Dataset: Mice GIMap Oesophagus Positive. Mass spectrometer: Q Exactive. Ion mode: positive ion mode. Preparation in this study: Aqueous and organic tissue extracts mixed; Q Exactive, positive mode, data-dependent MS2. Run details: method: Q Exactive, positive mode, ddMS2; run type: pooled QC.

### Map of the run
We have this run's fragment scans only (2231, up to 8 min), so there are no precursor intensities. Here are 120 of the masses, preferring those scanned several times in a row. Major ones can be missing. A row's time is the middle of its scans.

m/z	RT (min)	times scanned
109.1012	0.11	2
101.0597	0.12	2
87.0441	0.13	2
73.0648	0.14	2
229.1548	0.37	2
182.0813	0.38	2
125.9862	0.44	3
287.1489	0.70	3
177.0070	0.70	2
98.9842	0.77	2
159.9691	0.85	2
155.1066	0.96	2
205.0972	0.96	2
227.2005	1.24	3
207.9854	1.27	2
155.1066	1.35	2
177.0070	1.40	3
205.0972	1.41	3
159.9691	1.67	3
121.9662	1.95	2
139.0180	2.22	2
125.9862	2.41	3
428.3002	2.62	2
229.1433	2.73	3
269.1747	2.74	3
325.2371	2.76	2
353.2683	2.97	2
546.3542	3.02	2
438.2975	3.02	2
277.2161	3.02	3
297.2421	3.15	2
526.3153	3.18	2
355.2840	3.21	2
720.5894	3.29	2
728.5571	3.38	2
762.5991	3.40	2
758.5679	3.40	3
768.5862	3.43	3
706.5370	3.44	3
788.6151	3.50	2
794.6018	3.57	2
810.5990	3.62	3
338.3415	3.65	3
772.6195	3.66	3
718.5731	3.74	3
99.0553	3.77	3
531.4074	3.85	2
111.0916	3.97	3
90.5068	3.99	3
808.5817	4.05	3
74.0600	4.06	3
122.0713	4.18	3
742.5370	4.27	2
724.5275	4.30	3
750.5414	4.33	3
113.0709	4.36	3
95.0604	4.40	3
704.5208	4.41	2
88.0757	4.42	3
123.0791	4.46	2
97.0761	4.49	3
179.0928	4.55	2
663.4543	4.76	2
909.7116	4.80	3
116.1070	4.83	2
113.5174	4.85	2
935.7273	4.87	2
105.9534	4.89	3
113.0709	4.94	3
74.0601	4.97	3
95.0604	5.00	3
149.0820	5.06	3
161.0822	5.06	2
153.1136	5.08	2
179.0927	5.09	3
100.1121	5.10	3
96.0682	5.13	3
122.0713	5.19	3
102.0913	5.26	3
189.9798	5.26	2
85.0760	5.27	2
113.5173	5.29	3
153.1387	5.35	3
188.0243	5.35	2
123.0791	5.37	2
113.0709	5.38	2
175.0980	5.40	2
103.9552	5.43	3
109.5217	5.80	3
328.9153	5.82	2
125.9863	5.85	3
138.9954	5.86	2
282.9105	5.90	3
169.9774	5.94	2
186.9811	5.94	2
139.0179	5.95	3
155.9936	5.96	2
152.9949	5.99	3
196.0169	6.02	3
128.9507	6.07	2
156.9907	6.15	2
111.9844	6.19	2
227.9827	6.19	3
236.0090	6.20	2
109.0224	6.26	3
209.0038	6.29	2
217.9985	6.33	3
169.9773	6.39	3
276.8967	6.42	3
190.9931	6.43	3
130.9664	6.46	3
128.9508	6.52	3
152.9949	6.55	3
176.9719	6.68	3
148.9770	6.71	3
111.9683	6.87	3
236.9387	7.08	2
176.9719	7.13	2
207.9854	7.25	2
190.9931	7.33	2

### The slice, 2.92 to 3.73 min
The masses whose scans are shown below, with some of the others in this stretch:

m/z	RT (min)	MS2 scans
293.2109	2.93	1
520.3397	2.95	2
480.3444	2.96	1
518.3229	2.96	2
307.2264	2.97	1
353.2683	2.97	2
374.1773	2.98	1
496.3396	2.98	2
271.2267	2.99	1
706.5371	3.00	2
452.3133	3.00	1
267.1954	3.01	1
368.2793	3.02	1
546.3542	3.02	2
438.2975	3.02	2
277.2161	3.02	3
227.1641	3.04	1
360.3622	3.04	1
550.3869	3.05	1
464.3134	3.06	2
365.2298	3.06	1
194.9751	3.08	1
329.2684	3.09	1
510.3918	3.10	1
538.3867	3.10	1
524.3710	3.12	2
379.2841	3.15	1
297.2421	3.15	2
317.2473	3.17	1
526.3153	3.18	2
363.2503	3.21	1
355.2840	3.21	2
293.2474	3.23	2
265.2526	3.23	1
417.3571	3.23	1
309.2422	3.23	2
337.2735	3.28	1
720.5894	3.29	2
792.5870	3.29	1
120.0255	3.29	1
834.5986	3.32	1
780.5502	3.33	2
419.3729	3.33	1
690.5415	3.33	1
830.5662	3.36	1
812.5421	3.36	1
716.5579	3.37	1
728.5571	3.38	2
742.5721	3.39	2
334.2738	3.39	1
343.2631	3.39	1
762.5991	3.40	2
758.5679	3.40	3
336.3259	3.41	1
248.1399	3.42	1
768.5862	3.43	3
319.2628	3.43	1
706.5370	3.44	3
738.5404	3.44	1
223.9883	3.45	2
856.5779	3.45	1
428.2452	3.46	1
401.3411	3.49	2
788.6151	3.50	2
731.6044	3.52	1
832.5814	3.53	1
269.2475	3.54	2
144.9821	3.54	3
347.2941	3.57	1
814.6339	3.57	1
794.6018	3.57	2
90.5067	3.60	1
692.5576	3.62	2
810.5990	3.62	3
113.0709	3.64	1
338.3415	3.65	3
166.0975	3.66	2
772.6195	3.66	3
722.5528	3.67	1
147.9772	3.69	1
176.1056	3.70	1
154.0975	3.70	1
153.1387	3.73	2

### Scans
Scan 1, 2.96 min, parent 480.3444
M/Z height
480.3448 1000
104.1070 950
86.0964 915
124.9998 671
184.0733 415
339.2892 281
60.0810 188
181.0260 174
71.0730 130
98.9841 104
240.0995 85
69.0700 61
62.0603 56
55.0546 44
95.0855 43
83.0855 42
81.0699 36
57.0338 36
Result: Composition C24H51NO6P+; not identified further. Likely class: Glycerophospholipids.
Peak formulas, by exact mass: 55.0546 C4H7+ | 60.0810 C3H10N+ | 62.0603 C2H8NO+ | 69.0700 C5H9+ | 83.0855 C6H11+ | 86.0964 C5H12N+ | 95.0855 C7H11+ | 98.9841 H4O4P+ | 104.1070 C5H14NO+ | 124.9998 C2H6O4P+ | 181.0260 C5H10O5P+ | 184.0733 C5H15NO4P+ | 240.0995 C8H19NO5P+ | 339.2892 C21H39O3+ | 480.3448 C24H51NO6P+ precursor

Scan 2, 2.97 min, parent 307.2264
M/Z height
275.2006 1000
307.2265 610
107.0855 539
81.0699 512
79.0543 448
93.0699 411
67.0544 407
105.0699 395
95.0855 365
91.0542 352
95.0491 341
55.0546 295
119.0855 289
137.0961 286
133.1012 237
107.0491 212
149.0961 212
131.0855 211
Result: Composition C19H31O3+; not identified further.
Peak formulas, by exact mass: 55.0546 C4H7+ | 67.0544 C5H7+ | 79.0543 C6H7+ | 81.0699 C6H9+ | 91.0542 C7H7+ | 93.0699 C7H9+ | 95.0491 C6H7O+ | 95.0855 C7H11+ | 105.0699 C8H9+ | 107.0491 C7H7O+ | 107.0855 C8H11+ | 119.0855 C9H11+ loss of C10H20O3 | 131.0855 C10H11+ loss of C9H20O3 | 133.1012 C10H13+ loss of C9H18O3 | 137.0961 C9H13O+ loss of C10H18O2 | 149.0961 C10H13O+ loss of C9H18O2 | 275.2006 C18H27O2+ loss of CH4O | 307.2265 C19H31O3+ precursor

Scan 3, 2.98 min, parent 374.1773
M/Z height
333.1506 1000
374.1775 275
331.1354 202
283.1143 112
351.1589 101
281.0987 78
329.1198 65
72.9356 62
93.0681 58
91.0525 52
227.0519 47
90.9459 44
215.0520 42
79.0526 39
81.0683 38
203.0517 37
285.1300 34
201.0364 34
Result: Reads as iron adduct ion (FeC17H35N2OCl+).

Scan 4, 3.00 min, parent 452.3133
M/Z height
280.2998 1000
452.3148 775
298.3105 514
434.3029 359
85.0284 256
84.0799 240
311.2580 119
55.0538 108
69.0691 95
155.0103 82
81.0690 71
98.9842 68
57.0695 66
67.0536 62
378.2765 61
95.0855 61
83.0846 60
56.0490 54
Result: Lipid LPE O-17:1 (C22H46NO6P, [M+H]+); chains and positions are not fixed.
Peak formulas, by exact mass: 55.0538 C4H7+ | 56.0490 C3H6N+ | 57.0695 C4H9+ | 67.0536 C5H7+ | 69.0691 C5H9+ | 81.0690 C6H9+ | 83.0846 C6H11+ | 84.0799 C5H10N+ | 85.0284 C4H5O2+ | 95.0855 C7H11+ | 98.9842 H4O4P+ | 155.0103 C3H8O5P+ | 280.2998 C19H38N+ loss of C3H9O6P | 298.3105 C19H40NO+ loss of C3H7O5P | 311.2580 C19H35O3+ | 378.2765 C19H41NO4P+ loss of C3H6O2 | 434.3029 C22H45NO5P+ loss of H2O | 452.3148 C22H47NO6P+ precursor

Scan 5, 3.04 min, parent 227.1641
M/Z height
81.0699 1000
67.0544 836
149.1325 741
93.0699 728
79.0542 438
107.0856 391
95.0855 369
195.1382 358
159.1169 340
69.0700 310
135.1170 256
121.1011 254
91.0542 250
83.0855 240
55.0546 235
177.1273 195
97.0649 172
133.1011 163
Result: Composition C13H23O3+; not identified further. Likely class: Fatty Acyls.
Peak formulas, by exact mass: 55.0546 C4H7+ loss of C9H16O3 | 67.0544 C5H7+ loss of C8H16O3 | 69.0700 C5H9+ loss of C8H14O3 | 79.0542 C6H7+ loss of C7H16O3 | 81.0699 C6H9+ loss of C7H14O3 | 83.0855 C6H11+ loss of C7H12O3 | 91.0542 C7H7+ | 93.0699 C7H9+ loss of C6H14O3 | 95.0855 C7H11+ loss of C6H12O3 | 97.0649 C6H9O+ loss of C7H14O2 | 107.0856 C8H11+ loss of C5H12O3 | 121.1011 C9H13+ loss of C4H10O3 | 133.1011 C10H13+ | 135.1170 C10H15+ loss of C3H8O3 | 149.1325 C11H17+ loss of C2H6O3 | 159.1169 C12H15+ | 177.1273 C12H17O+ | 195.1382 C12H19O2+ loss of CH4O

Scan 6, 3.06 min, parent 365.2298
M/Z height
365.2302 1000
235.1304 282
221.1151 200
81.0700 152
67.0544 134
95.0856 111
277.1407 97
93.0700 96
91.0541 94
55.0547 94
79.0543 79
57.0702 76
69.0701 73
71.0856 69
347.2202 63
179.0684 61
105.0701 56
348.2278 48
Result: Likely formula C19H34O5 ([M+Na]+, ion C19H34NaO5+).
Peak formulas, by exact mass: 55.0547 C4H7+ | 57.0702 C4H9+ | 67.0544 C5H7+ | 69.0701 C5H9+ | 71.0856 C5H11+ | 79.0543 C6H7+ | 81.0700 C6H9+ | 91.0541 C7H7+ | 93.0700 C7H9+ | 95.0856 C7H11+ | 105.0701 C8H9+ | 179.0684 C8H12NaO3+ loss of C11H22O2 | 221.1151 C11H18NaO3+ loss of C8H16O2 | 235.1304 C12H20NaO3+ loss of C7H14O2 | 277.1407 C14H22NaO4+ loss of C5H12O | 347.2202 C19H32NaO4+ loss of H2O | 365.2302 C19H34NaO5+ precursor

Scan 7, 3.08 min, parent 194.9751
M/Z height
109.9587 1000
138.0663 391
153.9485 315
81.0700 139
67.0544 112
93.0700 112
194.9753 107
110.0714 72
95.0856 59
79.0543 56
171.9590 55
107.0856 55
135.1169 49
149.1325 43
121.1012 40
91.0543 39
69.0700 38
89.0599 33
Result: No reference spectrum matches. No confident formula.

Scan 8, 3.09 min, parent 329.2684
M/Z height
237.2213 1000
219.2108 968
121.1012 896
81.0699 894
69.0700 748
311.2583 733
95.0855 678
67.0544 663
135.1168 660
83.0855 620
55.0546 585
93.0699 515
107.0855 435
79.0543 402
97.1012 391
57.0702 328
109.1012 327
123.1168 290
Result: Likely formula C19H36O4 ([M+H]+, ion C19H37O4+). Likely class: Glycerolipids.
Peak formulas, by exact mass: 55.0546 C4H7+ | 57.0702 C4H9+ | 67.0544 C5H7+ | 69.0700 C5H9+ | 79.0543 C6H7+ | 81.0699 C6H9+ | 83.0855 C6H11+ | 93.0699 C7H9+ | 95.0855 C7H11+ | 97.1012 C7H13+ | 107.0855 C8H11+ | 109.1012 C8H13+ | 121.1012 C9H13+ | 123.1168 C9H15+ | 135.1168 C10H15+ | 219.2108 C16H27+ | 237.2213 C16H29O+ loss of C3H8O3 | 311.2583 C19H35O3+ loss of H2O

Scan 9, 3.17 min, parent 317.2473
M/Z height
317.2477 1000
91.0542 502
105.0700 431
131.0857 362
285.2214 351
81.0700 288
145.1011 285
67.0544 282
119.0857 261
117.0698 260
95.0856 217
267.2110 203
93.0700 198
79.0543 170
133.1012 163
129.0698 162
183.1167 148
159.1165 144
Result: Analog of 6-pentadeca-1,3,6,9-tetraenyloxan-2-one (CCCCCC=CCC=CCC=CC=CC1CCCC(=O)O1); mass difference +14.0157, +CH2. So [M+H]+ of C21H32O2. Likely change: one more CH2 (methylated form or homolog).
Peak formulas, by exact mass: 67.0544 C5H7+ | 79.0543 C6H7+ | 81.0700 C6H9+ | 91.0542 C7H7+ | 93.0700 C7H9+ | 95.0856 C7H11+ | 105.0700 C8H9+ | 117.0698 C9H9+ | 119.0857 C9H11+ loss of C12H22O2 | 129.0698 C10H9+ loss of C11H24O2 | 131.0857 C10H11+ loss of C11H22O2 | 133.1012 C10H13+ loss of C11H20O2 | 145.1011 C11H13+ loss of C10H20O2 | 159.1165 C12H15+ loss of C9H18O2 | 267.2110 C20H27+ | 285.2214 C20H29O+ loss of CH4O | 317.2477 C21H33O2+ precursor

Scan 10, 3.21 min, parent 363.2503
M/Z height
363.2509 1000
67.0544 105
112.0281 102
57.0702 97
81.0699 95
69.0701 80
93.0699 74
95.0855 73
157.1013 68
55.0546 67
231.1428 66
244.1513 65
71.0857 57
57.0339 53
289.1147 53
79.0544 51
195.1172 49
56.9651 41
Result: Composition C20H36NaO4+; not identified further. This ion alone may not settle the call.
Peak formulas, by exact mass: 55.0546 C4H7+ | 57.0339 C3H5O+ | 57.0702 C4H9+ | 67.0544 C5H7+ | 69.0701 C5H9+ | 71.0857 C5H11+ | 79.0544 C6H7+ | 81.0699 C6H9+ | 93.0699 C7H9+ | 95.0855 C7H11+ | 157.1013 C12H13+ | 363.2509 C20H36NaO4+ precursor

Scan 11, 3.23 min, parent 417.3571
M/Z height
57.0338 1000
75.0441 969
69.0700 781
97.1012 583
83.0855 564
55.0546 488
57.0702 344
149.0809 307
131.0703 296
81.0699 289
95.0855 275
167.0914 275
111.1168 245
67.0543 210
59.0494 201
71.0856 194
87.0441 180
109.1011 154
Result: Likely formula C24H48O5 ([M+H]+, ion C24H49O5+). Likely class: Glycerolipids.
Peak formulas, by exact mass: 55.0546 C4H7+ | 57.0338 C3H5O+ | 57.0702 C4H9+ | 59.0494 C3H7O+ | 67.0543 C5H7+ | 69.0700 C5H9+ | 71.0856 C5H11+ | 75.0441 C3H7O2+ | 81.0699 C6H9+ | 83.0855 C6H11+ | 87.0441 C4H7O2+ | 95.0855 C7H11+ | 97.1012 C7H13+ | 109.1011 C8H13+ | 111.1168 C8H15+ | 131.0703 C6H11O3+ | 149.0809 C6H13O4+ | 167.0914 C6H15O5+
Possible structures for C24H48O5 [M+H]+ (probability): CCCCCCCCC=CCCCCCCCCOCC(O)COCC(O)CO: 0.44 | CCCCCCCCC=CCCCCCCCCOC(CO)COCC(O)CO: 0.12 | none of these: 0.44

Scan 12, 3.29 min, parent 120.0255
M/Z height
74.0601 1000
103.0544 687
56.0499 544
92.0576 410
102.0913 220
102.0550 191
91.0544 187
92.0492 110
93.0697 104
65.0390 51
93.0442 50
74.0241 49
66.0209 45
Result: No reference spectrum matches. No confident formula.

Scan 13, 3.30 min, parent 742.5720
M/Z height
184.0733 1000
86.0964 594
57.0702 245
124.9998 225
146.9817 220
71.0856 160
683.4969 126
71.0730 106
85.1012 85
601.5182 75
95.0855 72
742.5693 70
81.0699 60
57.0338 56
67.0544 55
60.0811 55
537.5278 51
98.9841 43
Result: Ion formula probably C40H82NNaO7P+.
Peak formulas, by exact mass: 57.0338 C3H5O+ | 57.0702 C4H9+ | 60.0811 C3H10N+ | 67.0544 C5H7+ | 71.0856 C5H11+ | 81.0699 C6H9+ | 85.1012 C6H13+ | 86.0964 C5H12N+ | 95.0855 C7H11+ | 146.9817 C2H5NaO4P+ | 683.4969 C37H73NaO7P+ loss of C3H9N | 742.5693 C40H82NNaO7P+ precursor

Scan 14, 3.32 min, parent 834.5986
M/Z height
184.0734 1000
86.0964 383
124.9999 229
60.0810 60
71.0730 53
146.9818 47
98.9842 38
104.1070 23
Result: Lipid PC 40:6 (C48H84NO8P, [M+H]+); chains and positions are not fixed.
Peak formulas, by exact mass: 60.0810 C3H10N+ | 86.0964 C5H12N+ | 124.9999 C2H6O4P+ | 184.0734 C5H15NO4P+

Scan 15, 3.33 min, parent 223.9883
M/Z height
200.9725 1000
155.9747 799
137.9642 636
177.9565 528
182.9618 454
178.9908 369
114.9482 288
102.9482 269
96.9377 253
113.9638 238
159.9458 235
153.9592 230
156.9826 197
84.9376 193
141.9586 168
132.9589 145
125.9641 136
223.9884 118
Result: Reads as inorganic or metal-containing ion. A better scan would help confirm this.

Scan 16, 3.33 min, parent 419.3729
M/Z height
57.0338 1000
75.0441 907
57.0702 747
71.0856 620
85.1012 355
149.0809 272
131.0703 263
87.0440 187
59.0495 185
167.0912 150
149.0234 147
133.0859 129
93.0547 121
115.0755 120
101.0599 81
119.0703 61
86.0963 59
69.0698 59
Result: [M+H]+ of C24H50O5; a weak lead is 3-(2-hydroxy-3-octadecoxypropoxy)propane-1,2-diol, CCCCCCCCCCCCCCCCCCOCC(O)COCC(O)CO or something close to it. Likely class: Glycerolipids.
Peak formulas, by exact mass: 57.0338 C3H5O+ | 57.0702 C4H9+ | 59.0495 C3H7O+ | 69.0698 C5H9+ | 71.0856 C5H11+ | 75.0441 C3H7O2+ | 85.1012 C6H13+ | 87.0440 C4H7O2+ | 93.0547 C3H9O3+ | 101.0599 C5H9O2+ | 115.0755 C6H11O2+ | 119.0703 C5H11O3+ | 131.0703 C6H11O3+ | 149.0809 C6H13O4+ | 167.0912 C6H15O5+
Possible structures for C24H50O5 [M+H]+ (probability): 3-(2-hydroxy-3-octadecoxypropoxy)propane-1,2-diol, CCCCCCCCCCCCCCCCCCOCC(O)COCC(O)CO: 0.30 | CC(C)CCCCCCCCCCCCCCCOCC(O)COCC(O)CO: 0.23 | CCCCCCC(C)CCCCCCCCCCOCC(O)COCC(O)CO: 0.05 | none of these: 0.42

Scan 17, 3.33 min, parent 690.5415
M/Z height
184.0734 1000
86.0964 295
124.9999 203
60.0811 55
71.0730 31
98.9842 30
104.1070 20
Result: [M+H]+ of PC O-30:1, C38H76NO7P (rule-based lipid annotation).
Peak formulas, by exact mass: 60.0811 C3H10N+ | 86.0964 C5H12N+ | 124.9999 C2H6O4P+ | 184.0734 C5H15NO4P+

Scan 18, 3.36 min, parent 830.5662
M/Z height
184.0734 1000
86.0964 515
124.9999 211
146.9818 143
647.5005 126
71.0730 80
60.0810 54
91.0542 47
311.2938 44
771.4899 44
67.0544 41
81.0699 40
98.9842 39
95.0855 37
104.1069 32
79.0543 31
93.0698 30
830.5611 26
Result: Composition C46H82NNaO8P+; not identified further. Likely class: Glycerophospholipids.
Peak formulas, by exact mass: 60.0810 C3H10N+ | 67.0544 C5H7+ | 81.0699 C6H9+ | 86.0964 C5H12N+ | 91.0542 C7H7+ | 146.9818 C2H5NaO4P+ | 311.2938 C20H39O2+ | 830.5611 C46H82NNaO8P+ precursor

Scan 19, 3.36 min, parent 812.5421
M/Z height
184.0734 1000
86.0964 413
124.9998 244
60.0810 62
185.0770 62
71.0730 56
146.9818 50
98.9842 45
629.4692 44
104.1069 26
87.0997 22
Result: Likely formula C44H78NO10P ([M+H]+, ion C44H79NO10P+). Likely class: Glycerophospholipids.
Peak formulas, by exact mass: 60.0810 C3H10N+ | 86.0964 C5H12N+ | 98.9842 H4O4P+ | 124.9998 C2H6O4P+ | 184.0734 C5H15NO4P+ | 629.4692 C39H66O4P+ loss of C5H13NO6

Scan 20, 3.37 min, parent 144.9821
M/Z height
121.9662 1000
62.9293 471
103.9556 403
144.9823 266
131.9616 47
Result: Reads as inorganic or metal-containing ion.

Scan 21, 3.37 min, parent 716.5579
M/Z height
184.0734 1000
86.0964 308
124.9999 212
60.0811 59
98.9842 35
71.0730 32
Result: Lipid: PC O-32:2 (C40H78NO7P, [M+H]+).
Peak formulas, by exact mass: 60.0811 C3H10N+ | 86.0964 C5H12N+ | 124.9999 C2H6O4P+ | 184.0734 C5H15NO4P+

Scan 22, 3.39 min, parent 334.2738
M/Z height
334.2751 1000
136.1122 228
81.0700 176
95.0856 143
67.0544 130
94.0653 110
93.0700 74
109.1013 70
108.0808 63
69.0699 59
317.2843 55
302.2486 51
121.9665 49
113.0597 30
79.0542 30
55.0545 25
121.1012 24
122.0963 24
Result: Composition C21H36NO2+; not identified further.
Peak formulas, by exact mass: 55.0545 C4H7+ | 67.0544 C5H7+ | 69.0699 C5H9+ | 79.0542 C6H7+ | 81.0700 C6H9+ | 93.0700 C7H9+ | 94.0653 C6H8N+ | 95.0856 C7H11+ | 108.0808 C7H10N+ | 109.1013 C8H13+ | 113.0597 C6H9O2+ | 121.1012 C9H13+ | 122.0963 C8H12N+ | 136.1122 C9H14N+ loss of C12H22O2 | 302.2486 C20H32NO+ loss of CH4O | 334.2751 C21H36NO2+ precursor

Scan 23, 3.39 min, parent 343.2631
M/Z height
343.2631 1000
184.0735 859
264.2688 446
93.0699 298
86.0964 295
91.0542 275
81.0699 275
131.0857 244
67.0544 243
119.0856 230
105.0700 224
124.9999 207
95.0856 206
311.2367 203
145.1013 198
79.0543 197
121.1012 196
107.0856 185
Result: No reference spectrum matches. No confident formula. Mass differences fit CH4O to 311.2367. Fragments with one fitting formula: 145.1013 C11H13+, 131.0857 C10H11+, 121.1012 C9H13+, 119.0856 C9H11+, 107.0856 C8H11+, 105.0700 C8H9+, 95.0856 C7H11+, 93.0699 C7H9+, 91.0542 C7H7+, 86.0964 C5H12N+, 81.0699 C6H9+, 79.0543 C6H7+, 67.0544 C5H7+. Possible markers: 91.0542 (benzyl or tropylium).

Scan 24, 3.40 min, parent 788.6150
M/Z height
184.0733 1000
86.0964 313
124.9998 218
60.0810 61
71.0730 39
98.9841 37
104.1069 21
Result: PC 36:1, C44H86NO8P, [M+H]+; phosphatidylcholine by its class-specific fragments. Sum composition; the individual chains are not resolved.
Peak formulas, by exact mass: 60.0810 C3H10N+ | 86.0964 C5H12N+ | 124.9998 C2H6O4P+ | 184.0733 C5H15NO4P+

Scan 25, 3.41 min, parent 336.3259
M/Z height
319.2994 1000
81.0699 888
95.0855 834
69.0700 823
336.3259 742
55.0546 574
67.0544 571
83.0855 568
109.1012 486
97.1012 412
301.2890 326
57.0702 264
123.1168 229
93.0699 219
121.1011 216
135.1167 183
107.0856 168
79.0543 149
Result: Tentatively the lipid FA 22:2 amide (C22H41NO, [M+H]+).
Peak formulas, by exact mass: 55.0546 C4H7+ | 57.0702 C4H9+ | 67.0544 C5H7+ | 69.0700 C5H9+ | 79.0543 C6H7+ | 81.0699 C6H9+ | 83.0855 C6H11+ | 93.0699 C7H9+ | 95.0855 C7H11+ | 97.1012 C7H13+ | 107.0856 C8H11+ | 109.1012 C8H13+ | 121.1011 C9H13+ | 123.1168 C9H15+ | 135.1167 C10H15+ | 301.2890 C22H37+ loss of H2O + NH3 | 319.2994 C22H39O+ loss of NH3 | 336.3259 C22H42NO+ precursor

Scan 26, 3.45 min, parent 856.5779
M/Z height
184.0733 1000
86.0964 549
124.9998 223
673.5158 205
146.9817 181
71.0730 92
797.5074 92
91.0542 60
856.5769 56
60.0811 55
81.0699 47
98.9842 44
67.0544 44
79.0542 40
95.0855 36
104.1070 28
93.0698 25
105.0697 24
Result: Composition C48H84NNaO8P+; not identified further. Likely class: Glycerophospholipids.
Peak formulas, by exact mass: 60.0811 C3H10N+ | 67.0544 C5H7+ | 79.0542 C6H7+ | 81.0699 C6H9+ | 86.0964 C5H12N+ | 91.0542 C7H7+ | 146.9817 C2H5NaO4P+ | 797.5074 C45H75NaO8P+ loss of C3H9N | 856.5769 C48H84NNaO8P+ precursor

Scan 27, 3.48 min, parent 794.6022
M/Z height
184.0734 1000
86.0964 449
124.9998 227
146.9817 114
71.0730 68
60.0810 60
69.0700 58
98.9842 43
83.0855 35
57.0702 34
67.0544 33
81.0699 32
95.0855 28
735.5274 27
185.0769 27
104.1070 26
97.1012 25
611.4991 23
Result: Composition C44H86NNaO7P+; not identified further. Likely class: Glycerophospholipids. This ion alone may not settle the call.
Peak formulas, by exact mass: 60.0810 C3H10N+ | 69.0700 C5H9+ | 86.0964 C5H12N+ | 146.9817 C2H5NaO4P+

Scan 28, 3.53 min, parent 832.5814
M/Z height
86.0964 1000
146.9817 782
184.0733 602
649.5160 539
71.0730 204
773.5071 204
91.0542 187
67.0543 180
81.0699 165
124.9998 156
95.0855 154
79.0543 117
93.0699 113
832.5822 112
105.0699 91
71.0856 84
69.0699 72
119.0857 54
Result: Appears at about the same time as scan 24, and the two masses fit one molecule, C44H86NO8P, as [M+H]+ there and [M+2Na-H]+ here. Going by this scan only: Ion formula probably C46H84NNaO8P+. Likely class: Glycerophospholipids.
Peak formulas, by exact mass: 67.0543 C5H7+ | 69.0699 C5H9+ | 71.0856 C5H11+ | 79.0543 C6H7+ | 81.0699 C6H9+ | 86.0964 C5H12N+ | 91.0542 C7H7+ | 93.0699 C7H9+ | 95.0855 C7H11+ | 105.0699 C8H9+ | 119.0857 C9H11+ | 146.9817 C2H5NaO4P+ | 773.5071 C43H75NaO8P+ loss of C3H9N | 832.5822 C46H84NNaO8P+ precursor

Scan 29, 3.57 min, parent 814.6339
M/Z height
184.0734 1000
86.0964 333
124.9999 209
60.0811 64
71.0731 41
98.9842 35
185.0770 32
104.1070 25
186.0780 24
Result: Fragments are those of a phosphatidylcholine. Mass fits PC 38:2, C46H88NO8P, as [M+H]+.
Peak formulas, by exact mass: 60.0811 C3H10N+ | 86.0964 C5H12N+ | 124.9999 C2H6O4P+ | 184.0734 C5H15NO4P+

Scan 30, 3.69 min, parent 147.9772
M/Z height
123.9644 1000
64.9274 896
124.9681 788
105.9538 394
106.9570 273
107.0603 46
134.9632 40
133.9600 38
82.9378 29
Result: Reads as inorganic or metal-containing ion.

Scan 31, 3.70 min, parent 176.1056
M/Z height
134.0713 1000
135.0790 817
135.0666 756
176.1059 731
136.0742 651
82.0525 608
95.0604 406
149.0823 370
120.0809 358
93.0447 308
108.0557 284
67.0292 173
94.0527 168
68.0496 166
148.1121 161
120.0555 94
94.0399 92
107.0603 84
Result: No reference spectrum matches. No confident formula. Fragments with one fitting formula: 149.0823 C7H9N4+, 148.1121 C10H14N+, 135.0666 C6H7N4+, 134.0713 C7H8N3+, 120.0809 C8H10N+, 120.0555 C6H6N3+, 108.0557 C5H6N3+, 107.0603 C6H7N2+, 68.0496 C4H6N+. Possible markers: 120.0809 (phenylalanine immonium).

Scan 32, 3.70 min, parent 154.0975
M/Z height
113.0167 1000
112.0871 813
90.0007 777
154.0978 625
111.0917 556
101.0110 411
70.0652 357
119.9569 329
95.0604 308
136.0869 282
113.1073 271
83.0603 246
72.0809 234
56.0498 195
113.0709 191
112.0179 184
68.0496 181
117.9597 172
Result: Likely formula C7H11N3O ([M+H]+, ion C7H12N3O+).
Peak formulas, by exact mass: 56.0498 C3H6N+ loss of C4H6N2O | 68.0496 C4H6N+ loss of C3H6N2O | 70.0652 C4H8N+ loss of C3H4N2O | 72.0809 C4H10N+ loss of C3H2N2O | 83.0603 C4H7N2+ loss of C3H5NO | 95.0604 C5H7N2+ loss of C2H5NO | 111.0917 C6H11N2+ loss of HNCO | 112.0871 C5H10N3+ loss of C2H2O | 113.0709 C5H9N2O+ loss of C2H3N | 136.0869 C7H10N3+ loss of H2O | 154.0978 C7H12N3O+ precursor
Possible structures for C7H11N3O [M+H]+ (probability): N-Acetylhistamine, CC(=O)NCCc1c[nH]cn1: 0.21 | C=NC=C(N=CC)NC(C)=O: 0.03 | none of these: 0.76

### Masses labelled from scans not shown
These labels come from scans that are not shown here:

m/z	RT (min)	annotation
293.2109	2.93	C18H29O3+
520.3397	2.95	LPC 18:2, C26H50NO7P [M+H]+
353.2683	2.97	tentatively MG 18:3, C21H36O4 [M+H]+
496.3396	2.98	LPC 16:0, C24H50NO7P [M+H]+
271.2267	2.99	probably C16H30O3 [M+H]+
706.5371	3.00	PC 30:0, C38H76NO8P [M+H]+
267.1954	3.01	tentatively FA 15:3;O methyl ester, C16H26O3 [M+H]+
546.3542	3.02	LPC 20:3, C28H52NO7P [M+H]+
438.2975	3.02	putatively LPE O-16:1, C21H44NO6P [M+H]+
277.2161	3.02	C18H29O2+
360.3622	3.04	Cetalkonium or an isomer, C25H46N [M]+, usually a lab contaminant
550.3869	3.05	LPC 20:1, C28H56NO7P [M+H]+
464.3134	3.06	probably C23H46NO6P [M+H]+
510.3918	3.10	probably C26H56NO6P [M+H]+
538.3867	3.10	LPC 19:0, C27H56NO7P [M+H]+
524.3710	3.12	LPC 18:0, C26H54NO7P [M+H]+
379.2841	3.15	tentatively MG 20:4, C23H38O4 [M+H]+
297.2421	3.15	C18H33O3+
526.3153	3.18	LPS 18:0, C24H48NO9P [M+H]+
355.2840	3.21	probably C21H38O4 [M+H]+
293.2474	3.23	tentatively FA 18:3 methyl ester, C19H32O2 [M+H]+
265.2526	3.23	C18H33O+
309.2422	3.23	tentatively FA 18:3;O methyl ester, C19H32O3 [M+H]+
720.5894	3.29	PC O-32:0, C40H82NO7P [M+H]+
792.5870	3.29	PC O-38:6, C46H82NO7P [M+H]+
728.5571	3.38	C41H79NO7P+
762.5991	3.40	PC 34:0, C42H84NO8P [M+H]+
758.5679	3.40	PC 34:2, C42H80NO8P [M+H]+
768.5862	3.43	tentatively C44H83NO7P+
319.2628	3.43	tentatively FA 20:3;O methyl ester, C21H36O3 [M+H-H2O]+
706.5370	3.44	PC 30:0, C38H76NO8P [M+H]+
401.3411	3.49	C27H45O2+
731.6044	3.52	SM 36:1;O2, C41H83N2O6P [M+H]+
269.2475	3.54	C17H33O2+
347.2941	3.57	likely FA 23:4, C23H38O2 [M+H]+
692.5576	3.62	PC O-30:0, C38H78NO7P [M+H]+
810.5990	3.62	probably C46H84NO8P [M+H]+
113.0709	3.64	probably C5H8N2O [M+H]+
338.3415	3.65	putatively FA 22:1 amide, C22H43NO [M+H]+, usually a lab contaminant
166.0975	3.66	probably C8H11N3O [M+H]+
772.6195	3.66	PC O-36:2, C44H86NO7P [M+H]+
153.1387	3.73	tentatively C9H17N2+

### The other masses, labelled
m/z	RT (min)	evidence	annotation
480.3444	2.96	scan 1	C24H51NO6P+
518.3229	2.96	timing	probably [M+Na]+ of the molecule that gives 496.3396 (LPC 16:0)
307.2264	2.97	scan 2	C19H31O3+
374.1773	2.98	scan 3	probably an iron adduct ion
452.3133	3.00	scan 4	LPE O-17:1, C22H46NO6P [M+H]+
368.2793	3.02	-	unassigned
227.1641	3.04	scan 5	C13H23O3+
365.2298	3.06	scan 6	probably C19H34O5 [M+Na]+
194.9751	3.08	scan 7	unassigned
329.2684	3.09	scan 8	probably C19H36O4 [M+H]+
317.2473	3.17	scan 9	probably C21H32O2 [M+H]+
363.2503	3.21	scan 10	probably C20H36NaO4+
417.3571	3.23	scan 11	probably C24H48O5 [M+H]+
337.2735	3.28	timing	probably [M+H-H2O]+ of the molecule that gives 355.2840 (C21H38O4)
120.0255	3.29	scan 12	unassigned
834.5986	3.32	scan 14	PC 40:6, C48H84NO8P [M+H]+
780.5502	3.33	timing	probably [M+Na]+ of the molecule that gives 758.5679 (PC 34:2)
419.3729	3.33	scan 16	tentatively 3-(2-hydroxy-3-octadecoxypropoxy)propane-1,2-diol or an isomer, C24H50O5 [M+H]+, usually a lab contaminant
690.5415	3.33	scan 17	PC O-30:1, C38H76NO7P [M+H]+
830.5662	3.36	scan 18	C46H82NNaO8P+
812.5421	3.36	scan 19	probably C44H78NO10P [M+H]+
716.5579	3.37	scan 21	PC O-32:2, C40H78NO7P [M+H]+
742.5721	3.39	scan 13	tentatively C40H82NNaO7P+
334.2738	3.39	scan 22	C21H36NO2+
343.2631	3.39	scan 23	unassigned
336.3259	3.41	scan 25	tentatively FA 22:2 amide, C22H41NO [M+H]+, usually a lab contaminant
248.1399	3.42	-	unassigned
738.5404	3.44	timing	probably [M+Na]+ of the molecule that gives 716.5579 (PC O-32:2)
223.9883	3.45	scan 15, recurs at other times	probably an inorganic or metal-containing ion (perhaps background, or a peak's tail)
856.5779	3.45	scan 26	C48H84NNaO8P+
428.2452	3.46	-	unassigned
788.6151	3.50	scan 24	PC 36:1, C44H86NO8P [M+H]+
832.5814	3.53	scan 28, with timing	tentatively C46H84NNaO8P+, though it may just be [M+2Na-H]+ of the molecule that gives 788.6151 (PC 36:1)
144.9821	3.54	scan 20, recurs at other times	probably an inorganic or metal-containing ion (perhaps background, or a peak's tail)
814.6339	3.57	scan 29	PC 38:2, C46H88NO8P [M+H]+
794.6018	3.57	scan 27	probably C44H86NNaO7P+
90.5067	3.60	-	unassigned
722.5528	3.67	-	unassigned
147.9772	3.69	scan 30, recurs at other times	probably an inorganic or metal-containing ion (perhaps background, or a peak's tail)
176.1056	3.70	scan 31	unassigned
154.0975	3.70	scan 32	probably C7H11N3O [M+H]+

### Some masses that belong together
- At 2.98 min, 2 masses probably come from one molecule, LPC 16:0 (C24H50NO7P): 496.3396 [M+H]+ and 518.3229 [M+Na]+.
- At 3.21 min, 2 masses probably come from one molecule, C21H38O4: 355.2840 [M+H]+ and 337.2735 [M+H-H2O]+.
- At 3.37 min, 2 masses probably come from one molecule, PC O-32:2 (C40H78NO7P): 716.5579 [M+H]+ and 738.5404 [M+Na]+.
- At 3.40 min, 2 masses probably come from one molecule, PC 34:2 (C42H80NO8P): 758.5679 [M+H]+ and 780.5502 [M+Na]+.